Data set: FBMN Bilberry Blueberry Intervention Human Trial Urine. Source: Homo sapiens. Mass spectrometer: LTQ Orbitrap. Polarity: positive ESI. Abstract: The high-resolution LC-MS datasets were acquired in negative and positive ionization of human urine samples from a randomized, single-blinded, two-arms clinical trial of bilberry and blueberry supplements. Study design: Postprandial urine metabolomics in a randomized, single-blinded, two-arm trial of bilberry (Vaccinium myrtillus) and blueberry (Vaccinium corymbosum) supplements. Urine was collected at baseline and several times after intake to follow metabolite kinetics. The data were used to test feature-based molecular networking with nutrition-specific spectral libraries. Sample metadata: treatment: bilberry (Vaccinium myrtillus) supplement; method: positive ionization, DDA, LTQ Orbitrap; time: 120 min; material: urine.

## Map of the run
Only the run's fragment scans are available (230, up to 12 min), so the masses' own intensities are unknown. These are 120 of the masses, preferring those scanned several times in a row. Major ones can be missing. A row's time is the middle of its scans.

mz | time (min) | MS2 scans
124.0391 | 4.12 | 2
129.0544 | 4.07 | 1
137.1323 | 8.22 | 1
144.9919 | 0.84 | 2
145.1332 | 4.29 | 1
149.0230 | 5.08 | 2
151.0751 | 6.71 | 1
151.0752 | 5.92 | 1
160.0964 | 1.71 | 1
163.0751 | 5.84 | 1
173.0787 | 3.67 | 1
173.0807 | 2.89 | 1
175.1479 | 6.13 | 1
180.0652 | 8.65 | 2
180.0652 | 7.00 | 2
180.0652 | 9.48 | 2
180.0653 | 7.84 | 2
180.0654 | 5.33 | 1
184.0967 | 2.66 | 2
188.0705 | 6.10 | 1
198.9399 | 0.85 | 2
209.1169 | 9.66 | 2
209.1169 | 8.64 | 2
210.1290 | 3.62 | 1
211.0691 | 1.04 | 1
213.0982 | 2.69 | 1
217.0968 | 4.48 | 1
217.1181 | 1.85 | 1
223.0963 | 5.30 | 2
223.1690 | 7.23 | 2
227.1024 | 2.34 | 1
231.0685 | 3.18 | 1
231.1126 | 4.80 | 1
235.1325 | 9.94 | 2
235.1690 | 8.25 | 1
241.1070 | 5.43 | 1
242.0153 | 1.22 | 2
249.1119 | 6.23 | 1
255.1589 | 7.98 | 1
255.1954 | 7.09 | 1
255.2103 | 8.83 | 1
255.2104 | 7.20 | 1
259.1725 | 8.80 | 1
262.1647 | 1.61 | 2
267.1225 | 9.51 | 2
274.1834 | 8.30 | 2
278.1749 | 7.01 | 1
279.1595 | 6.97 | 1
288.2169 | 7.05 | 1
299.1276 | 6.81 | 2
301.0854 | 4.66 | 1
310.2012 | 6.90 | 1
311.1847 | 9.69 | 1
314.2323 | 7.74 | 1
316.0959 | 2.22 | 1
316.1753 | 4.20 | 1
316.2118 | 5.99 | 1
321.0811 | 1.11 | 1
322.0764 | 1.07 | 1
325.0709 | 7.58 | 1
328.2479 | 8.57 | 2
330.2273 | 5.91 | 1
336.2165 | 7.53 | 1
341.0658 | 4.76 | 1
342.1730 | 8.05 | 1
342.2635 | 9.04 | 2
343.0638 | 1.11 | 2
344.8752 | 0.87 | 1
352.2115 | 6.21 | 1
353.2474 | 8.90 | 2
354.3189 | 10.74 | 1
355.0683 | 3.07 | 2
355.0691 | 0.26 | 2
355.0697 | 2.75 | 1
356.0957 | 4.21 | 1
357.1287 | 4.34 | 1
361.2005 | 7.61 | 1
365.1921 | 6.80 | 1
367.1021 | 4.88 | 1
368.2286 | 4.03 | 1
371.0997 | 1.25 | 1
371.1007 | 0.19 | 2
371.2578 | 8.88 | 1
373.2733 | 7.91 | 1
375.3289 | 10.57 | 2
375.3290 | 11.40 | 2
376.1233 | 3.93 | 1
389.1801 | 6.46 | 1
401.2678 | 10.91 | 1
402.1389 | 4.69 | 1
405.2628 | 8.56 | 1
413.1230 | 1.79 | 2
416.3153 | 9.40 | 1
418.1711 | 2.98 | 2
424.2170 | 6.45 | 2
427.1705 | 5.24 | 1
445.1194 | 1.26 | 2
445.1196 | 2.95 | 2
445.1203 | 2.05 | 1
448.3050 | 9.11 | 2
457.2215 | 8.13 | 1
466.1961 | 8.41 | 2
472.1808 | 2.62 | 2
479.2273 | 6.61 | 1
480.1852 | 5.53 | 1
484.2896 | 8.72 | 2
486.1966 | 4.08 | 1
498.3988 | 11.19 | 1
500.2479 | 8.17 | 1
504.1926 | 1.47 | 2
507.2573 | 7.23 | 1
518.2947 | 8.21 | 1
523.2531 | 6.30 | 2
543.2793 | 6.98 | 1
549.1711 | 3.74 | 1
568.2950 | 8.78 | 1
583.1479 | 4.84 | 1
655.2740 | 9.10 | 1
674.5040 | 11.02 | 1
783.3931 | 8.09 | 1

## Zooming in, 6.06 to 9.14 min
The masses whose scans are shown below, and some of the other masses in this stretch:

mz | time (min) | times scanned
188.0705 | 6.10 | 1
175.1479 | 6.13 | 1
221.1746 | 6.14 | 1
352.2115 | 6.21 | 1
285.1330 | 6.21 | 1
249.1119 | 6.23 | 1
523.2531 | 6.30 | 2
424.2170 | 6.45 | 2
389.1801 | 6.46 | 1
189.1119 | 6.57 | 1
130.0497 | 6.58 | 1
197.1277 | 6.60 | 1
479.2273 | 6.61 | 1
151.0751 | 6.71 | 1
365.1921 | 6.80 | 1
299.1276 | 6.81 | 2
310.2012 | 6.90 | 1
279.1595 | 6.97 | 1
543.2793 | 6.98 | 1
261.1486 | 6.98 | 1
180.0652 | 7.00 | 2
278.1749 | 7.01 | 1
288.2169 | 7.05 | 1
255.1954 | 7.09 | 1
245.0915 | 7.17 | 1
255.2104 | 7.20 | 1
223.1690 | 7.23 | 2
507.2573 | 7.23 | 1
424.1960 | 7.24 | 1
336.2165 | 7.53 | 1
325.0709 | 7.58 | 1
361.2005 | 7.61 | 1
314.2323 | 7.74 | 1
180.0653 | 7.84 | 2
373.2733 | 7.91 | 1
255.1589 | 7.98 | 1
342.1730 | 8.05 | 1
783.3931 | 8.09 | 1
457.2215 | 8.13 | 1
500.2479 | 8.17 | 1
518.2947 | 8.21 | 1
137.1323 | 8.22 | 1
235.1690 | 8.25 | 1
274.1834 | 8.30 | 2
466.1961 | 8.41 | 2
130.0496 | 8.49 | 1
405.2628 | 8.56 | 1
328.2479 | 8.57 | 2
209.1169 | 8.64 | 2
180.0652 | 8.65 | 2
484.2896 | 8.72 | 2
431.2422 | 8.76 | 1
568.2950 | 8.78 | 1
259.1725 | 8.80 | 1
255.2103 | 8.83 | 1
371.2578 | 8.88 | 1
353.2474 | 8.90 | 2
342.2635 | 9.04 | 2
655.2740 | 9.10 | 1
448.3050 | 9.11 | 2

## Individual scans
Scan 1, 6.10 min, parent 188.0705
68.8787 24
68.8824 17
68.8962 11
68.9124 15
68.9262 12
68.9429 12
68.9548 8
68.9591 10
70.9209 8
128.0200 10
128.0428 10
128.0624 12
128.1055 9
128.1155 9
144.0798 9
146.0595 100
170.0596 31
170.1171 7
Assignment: Composition C11H10NO2+; not identified further.
Peaks:
m/z 128.0624 C10H8+•
m/z 144.0798 C10H10N+
m/z 146.0595 C9H8NO+
m/z 170.0596 C11H8NO+

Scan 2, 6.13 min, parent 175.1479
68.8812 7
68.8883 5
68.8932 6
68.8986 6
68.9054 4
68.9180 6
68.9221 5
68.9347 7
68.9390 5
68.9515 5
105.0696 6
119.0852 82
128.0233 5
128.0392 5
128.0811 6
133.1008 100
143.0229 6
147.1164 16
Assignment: Composition C13H19+; not identified further.
Peaks:
m/z 105.0696 C8H9+
m/z 119.0852 C9H11+
m/z 133.1008 C10H13+
m/z 147.1164 C11H15+

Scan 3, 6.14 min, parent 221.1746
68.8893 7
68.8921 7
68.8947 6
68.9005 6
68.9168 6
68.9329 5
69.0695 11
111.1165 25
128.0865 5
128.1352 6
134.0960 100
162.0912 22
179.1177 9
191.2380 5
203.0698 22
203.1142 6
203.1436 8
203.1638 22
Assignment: Tentative composition C11H25O4+. Much of the strong signal is not assigned to this ion.

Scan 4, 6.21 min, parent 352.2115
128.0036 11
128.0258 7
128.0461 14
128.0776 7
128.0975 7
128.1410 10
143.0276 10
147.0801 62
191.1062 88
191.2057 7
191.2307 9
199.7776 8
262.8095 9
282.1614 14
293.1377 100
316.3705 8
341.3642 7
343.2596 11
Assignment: Composition C19H30NO5+; not identified further.
Peaks:
m/z 147.0801 C10H11O+
m/z 191.1062 C12H15O2+
m/z 282.1614 C19H22O2+•
m/z 293.1377 C16H21O5+

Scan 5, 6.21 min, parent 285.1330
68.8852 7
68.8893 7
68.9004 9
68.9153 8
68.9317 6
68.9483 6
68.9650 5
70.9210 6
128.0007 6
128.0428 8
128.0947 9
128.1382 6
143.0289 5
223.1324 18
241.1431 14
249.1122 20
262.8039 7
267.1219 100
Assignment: Ion C14H21O6+, likely [M+H]+ of C14H20O6; structure open.
Peaks:
m/z 223.1324 C13H19O3+
m/z 241.1431 C13H21O4+
m/z 249.1122 C14H17O4+
m/z 267.1219 C14H19O5+

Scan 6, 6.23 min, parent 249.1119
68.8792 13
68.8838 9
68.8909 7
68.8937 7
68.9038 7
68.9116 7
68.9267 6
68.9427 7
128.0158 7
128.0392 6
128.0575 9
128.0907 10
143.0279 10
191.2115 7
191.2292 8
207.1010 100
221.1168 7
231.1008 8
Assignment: Composition C14H17O4+; not identified further.
Peaks:
m/z 207.1010 C12H15O3+
m/z 221.1168 C13H17O3+
m/z 231.1008 C14H15O3+

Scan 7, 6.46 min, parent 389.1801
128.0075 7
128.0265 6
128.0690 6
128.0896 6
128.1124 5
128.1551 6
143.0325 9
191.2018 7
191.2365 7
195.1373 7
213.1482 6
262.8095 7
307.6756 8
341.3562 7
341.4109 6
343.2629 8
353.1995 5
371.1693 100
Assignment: Tentative composition C18H29O9+. This ion alone may not settle the call.
Peaks:
m/z 195.1373 C12H19O2+
m/z 213.1482 C12H21O3+
m/z 371.1693 C18H27O8+

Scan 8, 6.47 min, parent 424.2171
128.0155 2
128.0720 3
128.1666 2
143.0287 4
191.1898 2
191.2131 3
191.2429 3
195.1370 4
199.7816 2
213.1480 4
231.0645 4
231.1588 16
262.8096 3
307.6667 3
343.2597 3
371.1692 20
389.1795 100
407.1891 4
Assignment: Ion C18H34NO10+, likely [M+NH4]+ of C18H30O10; structure open.
Peaks:
m/z 213.1480 C12H21O3+
m/z 231.1588 C12H23O4+
m/z 371.1692 C18H27O8+
m/z 389.1795 C18H29O9+

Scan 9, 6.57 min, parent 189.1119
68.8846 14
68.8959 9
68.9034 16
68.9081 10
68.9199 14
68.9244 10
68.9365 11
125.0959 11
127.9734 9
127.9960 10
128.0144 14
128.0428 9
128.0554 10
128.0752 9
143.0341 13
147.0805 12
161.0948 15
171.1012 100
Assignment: Ion C9H17O4+, likely [M+H]+ of C9H16O4; structure open. Much of the strong signal is not assigned to this ion.

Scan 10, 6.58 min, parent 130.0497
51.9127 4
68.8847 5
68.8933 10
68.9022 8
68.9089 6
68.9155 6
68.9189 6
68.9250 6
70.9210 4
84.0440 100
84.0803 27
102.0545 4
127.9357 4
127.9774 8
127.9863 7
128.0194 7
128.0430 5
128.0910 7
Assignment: Composition C5H8NO3+; not identified further.
Peaks:
m/z 84.0440 C4H6NO+
m/z 102.0545 C4H8NO2+

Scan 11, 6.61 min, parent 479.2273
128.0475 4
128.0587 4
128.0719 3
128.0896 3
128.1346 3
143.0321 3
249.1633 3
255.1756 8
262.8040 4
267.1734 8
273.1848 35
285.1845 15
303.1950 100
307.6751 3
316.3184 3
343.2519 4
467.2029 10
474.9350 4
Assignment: Ion C25H35O9+, likely [M+H]+ of C25H34O9; structure open.
Peaks:
m/z 267.1734 C19H23O+
m/z 273.1848 C18H25O2+
m/z 285.1845 C19H25O2+
m/z 303.1950 C19H27O3+
Ranked candidates for C25H34O9 [M+H]+:
4-Hadg, CC12CCC3C(CCC4=C(OC5OC(C(=O)O)C(O)C(O)C5O)C(=O)CCC43C)C1CCC2=O 15%
something else 85%

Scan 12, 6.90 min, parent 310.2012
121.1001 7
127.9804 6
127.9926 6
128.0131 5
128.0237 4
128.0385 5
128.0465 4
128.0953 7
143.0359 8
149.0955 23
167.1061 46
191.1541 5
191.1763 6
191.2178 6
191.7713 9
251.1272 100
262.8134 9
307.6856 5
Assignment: Composition C17H28NO4+; not identified further.
Peaks:
m/z 121.1001 C9H13+
m/z 149.0955 C10H13O+
m/z 167.1061 C10H15O2+
m/z 251.1272 C14H19O4+

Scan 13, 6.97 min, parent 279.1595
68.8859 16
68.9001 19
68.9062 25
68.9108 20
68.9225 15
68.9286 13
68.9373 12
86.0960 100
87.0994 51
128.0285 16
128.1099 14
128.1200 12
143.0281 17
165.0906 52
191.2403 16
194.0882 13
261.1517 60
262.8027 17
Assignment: Formula: undetermined. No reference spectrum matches.

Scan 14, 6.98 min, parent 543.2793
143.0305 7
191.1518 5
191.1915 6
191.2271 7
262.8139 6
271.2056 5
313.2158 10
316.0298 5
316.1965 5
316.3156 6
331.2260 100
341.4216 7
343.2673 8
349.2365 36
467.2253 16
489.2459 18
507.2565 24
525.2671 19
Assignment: Composition C27H43O11+; not identified further.
Peaks:
m/z 271.2056 C19H27O+
m/z 313.2158 C21H29O2+
m/z 331.2260 C21H31O3+
m/z 349.2365 C21H33O4+
m/z 467.2253 C24H35O9+
m/z 489.2459 C27H37O8+
m/z 507.2565 C27H39O9+
m/z 525.2671 C27H41O10+
Ranked candidates for C27H42O11 [M+H]+:
Cortolone-3-glucuronide, CC12CC(OC3OC(C(=O)O)C(O)C(O)C3O)CCC1CCC1C2C(=O)CC2(C)C1CCC2(O)C(O)CO 28%
CC12CCC(OC3OC(C(=O)O)C(O)C(O)C3O)CC1CCC1C2C(=O)CC2(C)C1CCC2(O)C(O)CO 17%
something else 55%

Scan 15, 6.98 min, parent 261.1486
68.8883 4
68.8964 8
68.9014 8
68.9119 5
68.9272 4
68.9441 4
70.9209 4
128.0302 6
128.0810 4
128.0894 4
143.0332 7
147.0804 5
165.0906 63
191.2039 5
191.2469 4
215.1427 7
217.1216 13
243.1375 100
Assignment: Composition C16H21O3+; not identified further.
Peaks:
m/z 147.0804 C10H11O+
m/z 165.0906 C10H13O2+
m/z 215.1427 C15H19O+
m/z 217.1216 C14H17O2+
m/z 243.1375 C16H19O2+

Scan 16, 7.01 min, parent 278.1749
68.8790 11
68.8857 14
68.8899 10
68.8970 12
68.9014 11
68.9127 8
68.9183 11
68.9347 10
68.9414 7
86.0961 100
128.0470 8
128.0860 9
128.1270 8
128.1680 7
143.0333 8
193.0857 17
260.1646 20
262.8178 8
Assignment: Composition C16H24NO3+; not identified further.
Peaks:
m/z 86.0961 C5H12N+
m/z 193.0857 C11H13O3+
m/z 260.1646 C16H22NO2+

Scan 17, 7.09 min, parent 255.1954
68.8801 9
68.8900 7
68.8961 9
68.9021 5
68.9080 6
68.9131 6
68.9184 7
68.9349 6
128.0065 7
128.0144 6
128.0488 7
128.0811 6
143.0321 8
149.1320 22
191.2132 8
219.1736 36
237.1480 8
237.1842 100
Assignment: Ion C15H27O3+, likely [M+H]+ of C15H26O3; structure open.
Peaks:
m/z 149.1320 C11H17+
m/z 219.1736 C15H23O+
m/z 237.1842 C15H25O2+
Ranked candidates for C15H26O3 [M+H]+:
3,4-Dihydroxydihydroagarofuran, CC1(C)OC23CC1CCC2(C)CCC(O)C3(C)O 13%
something else 87%

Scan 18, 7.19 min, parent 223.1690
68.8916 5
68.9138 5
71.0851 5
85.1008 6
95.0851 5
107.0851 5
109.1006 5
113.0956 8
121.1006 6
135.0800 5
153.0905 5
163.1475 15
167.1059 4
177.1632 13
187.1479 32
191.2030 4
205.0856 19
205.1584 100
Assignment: Composition C14H23O2+; not identified further.
Peaks:
m/z 71.0851 C5H11+
m/z 85.1008 C6H13+
m/z 95.0851 C7H11+
m/z 107.0851 C8H11+
m/z 109.1006 C8H13+
m/z 113.0956 C7H13O+
m/z 121.1006 C9H13+
m/z 135.0800 C9H11O+
m/z 153.0905 C9H13O2+
m/z 163.1475 C12H19+
m/z 167.1059 C10H15O2+
m/z 177.1632 C13H21+
m/z 187.1479 C14H19+
m/z 205.1584 C14H21O+

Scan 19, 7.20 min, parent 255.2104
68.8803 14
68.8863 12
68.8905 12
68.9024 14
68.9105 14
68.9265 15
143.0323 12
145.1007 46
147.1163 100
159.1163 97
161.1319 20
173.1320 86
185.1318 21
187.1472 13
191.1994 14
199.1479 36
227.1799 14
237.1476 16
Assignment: Tentative composition C19H27+.
Peaks:
m/z 145.1007 C11H13+
m/z 147.1163 C11H15+
m/z 159.1163 C12H15+
m/z 161.1319 C12H17+
m/z 173.1320 C13H17+
m/z 185.1318 C14H17+
m/z 187.1472 C14H19+
m/z 199.1479 C15H19+

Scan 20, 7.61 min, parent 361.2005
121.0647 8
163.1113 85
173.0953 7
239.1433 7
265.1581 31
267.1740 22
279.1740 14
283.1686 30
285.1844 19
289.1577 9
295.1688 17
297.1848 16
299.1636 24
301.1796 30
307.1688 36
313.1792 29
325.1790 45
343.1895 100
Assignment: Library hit: Cortisone; C21H28O5; [M+H]+; CC12CCC(=O)C=C1CCC1C2C(=O)CC2(C)C1CCC2(O)C(=O)CO. Belongs to Steroids and steroid derivatives.
Peaks:
m/z 121.0647 C8H9O+
m/z 163.1113 C11H15O+
m/z 173.0953 C12H13O+
m/z 239.1433 C17H19O+
m/z 265.1581 C19H21O+
m/z 267.1740 C19H23O+
m/z 279.1740 C20H23O+
m/z 283.1686 C19H23O2+
m/z 285.1844 C19H25O2+
m/z 289.1577 C21H21O+
m/z 295.1688 C20H23O2+
m/z 297.1848 C20H25O2+
m/z 299.1636 C19H23O3+
m/z 301.1796 C19H25O3+ (*C1(O)CCC2C3CCC4=CC(=O)CCC4(C)C3C(=O)CC21C)
m/z 307.1688 C21H23O2+
m/z 313.1792 C20H25O3+
m/z 325.1790 C21H25O3+
m/z 343.1895 C21H27O4+

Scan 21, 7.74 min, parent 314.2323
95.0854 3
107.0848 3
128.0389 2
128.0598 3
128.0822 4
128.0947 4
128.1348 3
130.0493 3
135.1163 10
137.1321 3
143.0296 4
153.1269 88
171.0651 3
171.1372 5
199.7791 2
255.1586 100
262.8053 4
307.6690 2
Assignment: Composition C17H32NO4+; not identified further. Class: Fatty Acyls.
Peaks:
m/z 135.1163 C10H15+
m/z 153.1269 C10H17O+
m/z 171.1372 C10H19O2+
m/z 255.1586 C14H23O4+

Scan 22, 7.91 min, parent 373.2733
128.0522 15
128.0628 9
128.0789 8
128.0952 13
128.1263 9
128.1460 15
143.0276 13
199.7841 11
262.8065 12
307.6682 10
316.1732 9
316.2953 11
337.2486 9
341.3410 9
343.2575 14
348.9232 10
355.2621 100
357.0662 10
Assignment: Ion C24H37O3+, likely [M+H]+ of C24H36O3; structure open. Much of the strong signal is not assigned to this ion.

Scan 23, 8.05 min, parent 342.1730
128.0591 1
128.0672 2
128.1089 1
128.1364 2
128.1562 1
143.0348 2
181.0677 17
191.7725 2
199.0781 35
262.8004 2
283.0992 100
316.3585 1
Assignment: Tentative composition C17H28NO4S+.
Peaks:
m/z 181.0677 C10H13OS+
m/z 199.0781 C10H15O2S+
m/z 283.0992 C14H19O4S+

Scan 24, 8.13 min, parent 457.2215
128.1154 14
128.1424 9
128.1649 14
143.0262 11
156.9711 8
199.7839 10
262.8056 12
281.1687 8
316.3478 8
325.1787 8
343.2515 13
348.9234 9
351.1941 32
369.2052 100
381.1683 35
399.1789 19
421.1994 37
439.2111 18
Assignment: Ion C26H33O7+, likely [M+H]+ of C26H32O7; structure open.
Peaks:
m/z 325.1787 C21H25O3+
m/z 351.1941 C23H27O3+
m/z 369.2052 C23H29O4+
m/z 381.1683 C23H25O5+
m/z 399.1789 C23H27O6+
m/z 421.1994 C26H29O5+
m/z 439.2111 C26H31O6+
Ranked candidates for C26H32O7 [M+H]+:
Berkeleydione, C=C1C2(C)CC3C(C)=C4CC(=O)OC(C)(C)C4=CCC3(C)C1(C(=O)OC)C(=O)C(C)(O)C2=O 29%
something else 71%

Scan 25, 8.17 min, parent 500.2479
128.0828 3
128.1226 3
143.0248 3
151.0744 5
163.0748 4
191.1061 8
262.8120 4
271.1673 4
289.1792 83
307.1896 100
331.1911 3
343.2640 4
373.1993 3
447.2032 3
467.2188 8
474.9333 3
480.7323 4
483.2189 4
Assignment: Ion C24H38NO10+, likely [M+NH4]+ of C24H34O10; structure open.
Peaks:
m/z 151.0744 C9H11O2+
m/z 163.0748 C10H11O2+
m/z 191.1061 C12H15O2+
m/z 289.1792 C18H25O3+
m/z 307.1896 C18H27O4+

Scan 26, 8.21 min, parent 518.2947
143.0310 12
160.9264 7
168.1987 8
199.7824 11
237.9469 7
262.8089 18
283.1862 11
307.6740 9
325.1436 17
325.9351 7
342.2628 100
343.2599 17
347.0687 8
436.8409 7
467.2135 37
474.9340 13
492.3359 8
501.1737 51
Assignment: Tentative composition C25H44NO10+. Much of the strong signal is not assigned to this ion.

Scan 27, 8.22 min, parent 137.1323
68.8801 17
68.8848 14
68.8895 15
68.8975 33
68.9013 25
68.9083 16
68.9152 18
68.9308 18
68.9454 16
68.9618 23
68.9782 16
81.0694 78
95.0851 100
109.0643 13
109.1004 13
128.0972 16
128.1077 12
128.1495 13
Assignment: Composition C10H17+; not identified further. Much of the strong signal is not assigned to this ion.

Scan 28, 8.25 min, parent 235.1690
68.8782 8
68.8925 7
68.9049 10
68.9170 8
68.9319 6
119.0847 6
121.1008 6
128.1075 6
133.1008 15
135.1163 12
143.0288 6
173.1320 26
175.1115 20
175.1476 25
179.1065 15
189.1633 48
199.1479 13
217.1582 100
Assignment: Composition C15H23O2+; not identified further.
Peaks:
m/z 119.0847 C9H11+
m/z 121.1008 C9H13+
m/z 133.1008 C10H13+
m/z 135.1163 C10H15+
m/z 173.1320 C13H17+
m/z 175.1115 C12H15O+
m/z 175.1476 C13H19+
m/z 179.1065 C11H15O2+
m/z 189.1633 C14H21+
m/z 199.1479 C15H19+
m/z 217.1582 C15H21O+

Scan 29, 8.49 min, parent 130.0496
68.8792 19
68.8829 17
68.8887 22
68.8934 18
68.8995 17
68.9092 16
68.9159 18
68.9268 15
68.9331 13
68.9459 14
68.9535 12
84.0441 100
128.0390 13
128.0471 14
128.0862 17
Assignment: Ion C5H8NO3+, likely [M+H]+ of C5H7NO3; structure open. Much of the strong signal is not assigned to this ion.

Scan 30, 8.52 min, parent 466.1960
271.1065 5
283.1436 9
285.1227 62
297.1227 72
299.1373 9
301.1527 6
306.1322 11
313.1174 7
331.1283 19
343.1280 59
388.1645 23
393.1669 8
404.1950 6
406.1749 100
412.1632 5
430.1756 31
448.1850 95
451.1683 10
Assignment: Ion C25H28N3O6+, likely [M+H]+ of C25H27N3O6; structure open. Class: Tetrapyrroles and derivatives.
Peaks:
m/z 271.1065 C15H15N2O3+
m/z 283.1436 C17H19N2O2+
m/z 285.1227 C16H17N2O3+
m/z 297.1227 C17H17N2O3+
m/z 299.1373 C17H19N2O3+
m/z 306.1322 C16H20NO5+
m/z 313.1174 C17H17N2O4+
m/z 331.1283 C17H19N2O5+
m/z 343.1280 C18H19N2O5+
m/z 388.1645 C23H22N3O3+
m/z 404.1950 C24H26N3O3+
m/z 406.1749 C23H24N3O4+
m/z 412.1632 C25H22N3O3+
m/z 430.1756 C25H24N3O4+
m/z 448.1850 C25H26N3O5+
Ranked candidates for C25H27N3O6 [M+H]+:
Uroerythrin, C=CC1=C(C)C(=O)N=C1C=c1[nH]c(=Cc2[nH]c(O)c(C)c2CCC(=O)O)c(CCC(=O)O)c1C 25%
C=CC1=C(C)C(=Cc2[nH]c(C=C3NC(=O)C(C)=C3CCC(=O)O)c(CCC(=O)O)c2C)NC1=O 23%
something else 52%

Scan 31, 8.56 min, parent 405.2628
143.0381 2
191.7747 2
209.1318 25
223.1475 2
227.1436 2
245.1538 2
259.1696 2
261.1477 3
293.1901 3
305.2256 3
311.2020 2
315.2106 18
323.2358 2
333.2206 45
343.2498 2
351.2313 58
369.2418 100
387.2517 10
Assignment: Ion C24H37O5+, likely [M+H]+ of C24H36O5; structure open. Class: Steroids and steroid derivatives.
Peaks:
m/z 209.1318 C16H17+
m/z 315.2106 C24H27+
m/z 333.2206 C24H29O+
m/z 351.2313 C24H31O2+
m/z 369.2418 C24H33O3+
m/z 387.2517 C24H35O4+
Ranked candidates for C24H36O5 [M+H]+:
12alpha-hydroxy-3,7-diketocholanic acid, CC(CCC(=O)O)C1CCC2C3C(=O)CC4CC(=O)CCC4(C)C3CC(O)C12C 12%
3alpha,12alpha-Dihydroxy-6-oxo-5beta-chol-7-en-24-oic Acid, CC(CCC(=O)O)C1CCC2C3=CC(=O)C4CC(O)CCC4(C)C3CC(O)C21C 6%
something else 82%

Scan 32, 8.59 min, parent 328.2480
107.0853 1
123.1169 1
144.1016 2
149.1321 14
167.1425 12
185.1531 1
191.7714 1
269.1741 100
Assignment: Composition C18H34NO4+; not identified further. Class: Fatty Acyls.
Peaks:
m/z 149.1321 C11H17+
m/z 167.1425 C11H19O+
m/z 269.1741 C15H25O4+

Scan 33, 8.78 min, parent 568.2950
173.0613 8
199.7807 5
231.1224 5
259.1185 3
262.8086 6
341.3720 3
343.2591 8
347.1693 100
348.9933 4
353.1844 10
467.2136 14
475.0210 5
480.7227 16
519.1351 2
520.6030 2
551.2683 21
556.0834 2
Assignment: Neutral losses: NH3 to 551.2683. Formula: undetermined. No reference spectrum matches.

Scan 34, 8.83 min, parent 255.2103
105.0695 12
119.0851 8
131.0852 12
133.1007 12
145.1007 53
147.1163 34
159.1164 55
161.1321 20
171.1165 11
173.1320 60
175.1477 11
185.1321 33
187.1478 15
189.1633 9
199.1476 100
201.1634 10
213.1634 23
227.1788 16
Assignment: Composition C19H27+; not identified further.
Peaks:
m/z 105.0695 C8H9+
m/z 119.0851 C9H11+
m/z 131.0852 C10H11+
m/z 133.1007 C10H13+
m/z 145.1007 C11H13+
m/z 147.1163 C11H15+
m/z 159.1164 C12H15+
m/z 161.1321 C12H17+
m/z 171.1165 C13H15+
m/z 173.1320 C13H17+
m/z 175.1477 C13H19+
m/z 185.1321 C14H17+
m/z 187.1478 C14H19+
m/z 189.1633 C14H21+
m/z 199.1476 C15H19+
m/z 201.1634 C15H21+
m/z 213.1634 C16H21+
m/z 227.1788 C17H23+

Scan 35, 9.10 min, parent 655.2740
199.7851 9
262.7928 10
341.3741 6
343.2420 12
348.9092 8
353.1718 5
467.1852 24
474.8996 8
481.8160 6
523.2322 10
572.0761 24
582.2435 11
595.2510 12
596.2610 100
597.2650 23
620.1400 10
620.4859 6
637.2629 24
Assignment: Neutral losses: H2O to 637.2629, C2H4O2 to 595.2510. Formula: undetermined. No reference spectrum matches.

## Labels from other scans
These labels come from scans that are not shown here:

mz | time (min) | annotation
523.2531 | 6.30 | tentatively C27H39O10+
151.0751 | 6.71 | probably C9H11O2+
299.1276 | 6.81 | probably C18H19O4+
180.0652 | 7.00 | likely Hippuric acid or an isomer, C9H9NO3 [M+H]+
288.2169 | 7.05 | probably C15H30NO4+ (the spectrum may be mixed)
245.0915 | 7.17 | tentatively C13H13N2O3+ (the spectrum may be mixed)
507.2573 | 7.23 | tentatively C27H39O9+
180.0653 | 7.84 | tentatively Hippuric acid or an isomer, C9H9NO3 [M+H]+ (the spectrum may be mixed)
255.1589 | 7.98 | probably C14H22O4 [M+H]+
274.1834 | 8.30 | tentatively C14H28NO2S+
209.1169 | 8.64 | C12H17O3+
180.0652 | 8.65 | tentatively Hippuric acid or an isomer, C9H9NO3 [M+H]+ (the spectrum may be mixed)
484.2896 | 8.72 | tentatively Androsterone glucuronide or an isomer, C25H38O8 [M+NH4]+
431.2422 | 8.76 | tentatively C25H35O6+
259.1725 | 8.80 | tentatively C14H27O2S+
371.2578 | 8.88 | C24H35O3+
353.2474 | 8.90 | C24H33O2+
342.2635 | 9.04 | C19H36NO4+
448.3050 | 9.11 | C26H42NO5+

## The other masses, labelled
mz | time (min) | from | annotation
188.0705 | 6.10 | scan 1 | C11H10NO2+
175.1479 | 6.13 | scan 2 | C13H19+
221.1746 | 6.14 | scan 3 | tentatively C11H25O4+ (the spectrum may be mixed)
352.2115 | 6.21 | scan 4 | C19H30NO5+
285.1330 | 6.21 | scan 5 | probably C14H20O6 [M+H]+
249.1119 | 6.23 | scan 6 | C14H17O4+
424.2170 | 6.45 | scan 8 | probably C18H30O10 [M+NH4]+
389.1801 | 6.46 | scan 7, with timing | probably [M+H-H2O]+ of the molecule that gives 424.2170 (C18H30O10)
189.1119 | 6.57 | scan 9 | probably C9H16O4 [M+H]+ (the spectrum may be mixed)
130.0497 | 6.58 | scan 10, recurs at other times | C5H8NO3+ (perhaps background, or a peak's tail)
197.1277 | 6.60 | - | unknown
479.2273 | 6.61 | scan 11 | probably C25H34O9 [M+H]+
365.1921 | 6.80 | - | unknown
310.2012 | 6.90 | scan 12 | C17H28NO4+
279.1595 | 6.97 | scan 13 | unknown
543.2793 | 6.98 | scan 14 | C27H43O11+
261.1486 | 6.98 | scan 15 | C16H21O3+
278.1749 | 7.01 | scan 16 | C16H24NO3+
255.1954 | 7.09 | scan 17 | probably C15H26O3 [M+H]+
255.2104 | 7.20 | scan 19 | tentatively C19H27+
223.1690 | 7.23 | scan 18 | C14H23O2+
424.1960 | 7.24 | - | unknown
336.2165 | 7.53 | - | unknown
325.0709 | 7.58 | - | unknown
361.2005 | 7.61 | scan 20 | putatively Cortisone, C21H28O5 [M+H]+
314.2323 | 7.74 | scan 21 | C17H32NO4+
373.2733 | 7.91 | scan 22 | probably C24H36O3 [M+H]+ (the spectrum may be mixed)
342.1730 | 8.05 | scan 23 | tentatively C17H28NO4S+
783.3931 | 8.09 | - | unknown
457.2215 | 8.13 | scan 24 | probably C26H32O7 [M+H]+
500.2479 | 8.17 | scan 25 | probably C24H34O10 [M+NH4]+
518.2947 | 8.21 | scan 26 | tentatively C25H44NO10+ (the spectrum may be mixed)
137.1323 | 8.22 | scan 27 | probably C10H17+ (the spectrum may be mixed)
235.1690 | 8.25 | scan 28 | C15H23O2+
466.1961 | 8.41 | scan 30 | probably C25H27N3O6 [M+H]+
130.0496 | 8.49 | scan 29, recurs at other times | probably C5H7NO3 [M+H]+ (the spectrum may be mixed) (perhaps background, or a peak's tail)
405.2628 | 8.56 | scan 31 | probably C24H36O5 [M+H]+
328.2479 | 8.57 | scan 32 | C18H34NO4+
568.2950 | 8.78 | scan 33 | unknown
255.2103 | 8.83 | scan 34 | C19H27+
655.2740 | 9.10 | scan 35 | unknown

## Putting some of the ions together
- At 6.45 min, 2 masses probably come from one molecule, C18H30O10: 424.2170 [M+NH4]+ and 389.1801 [M+H-H2O]+.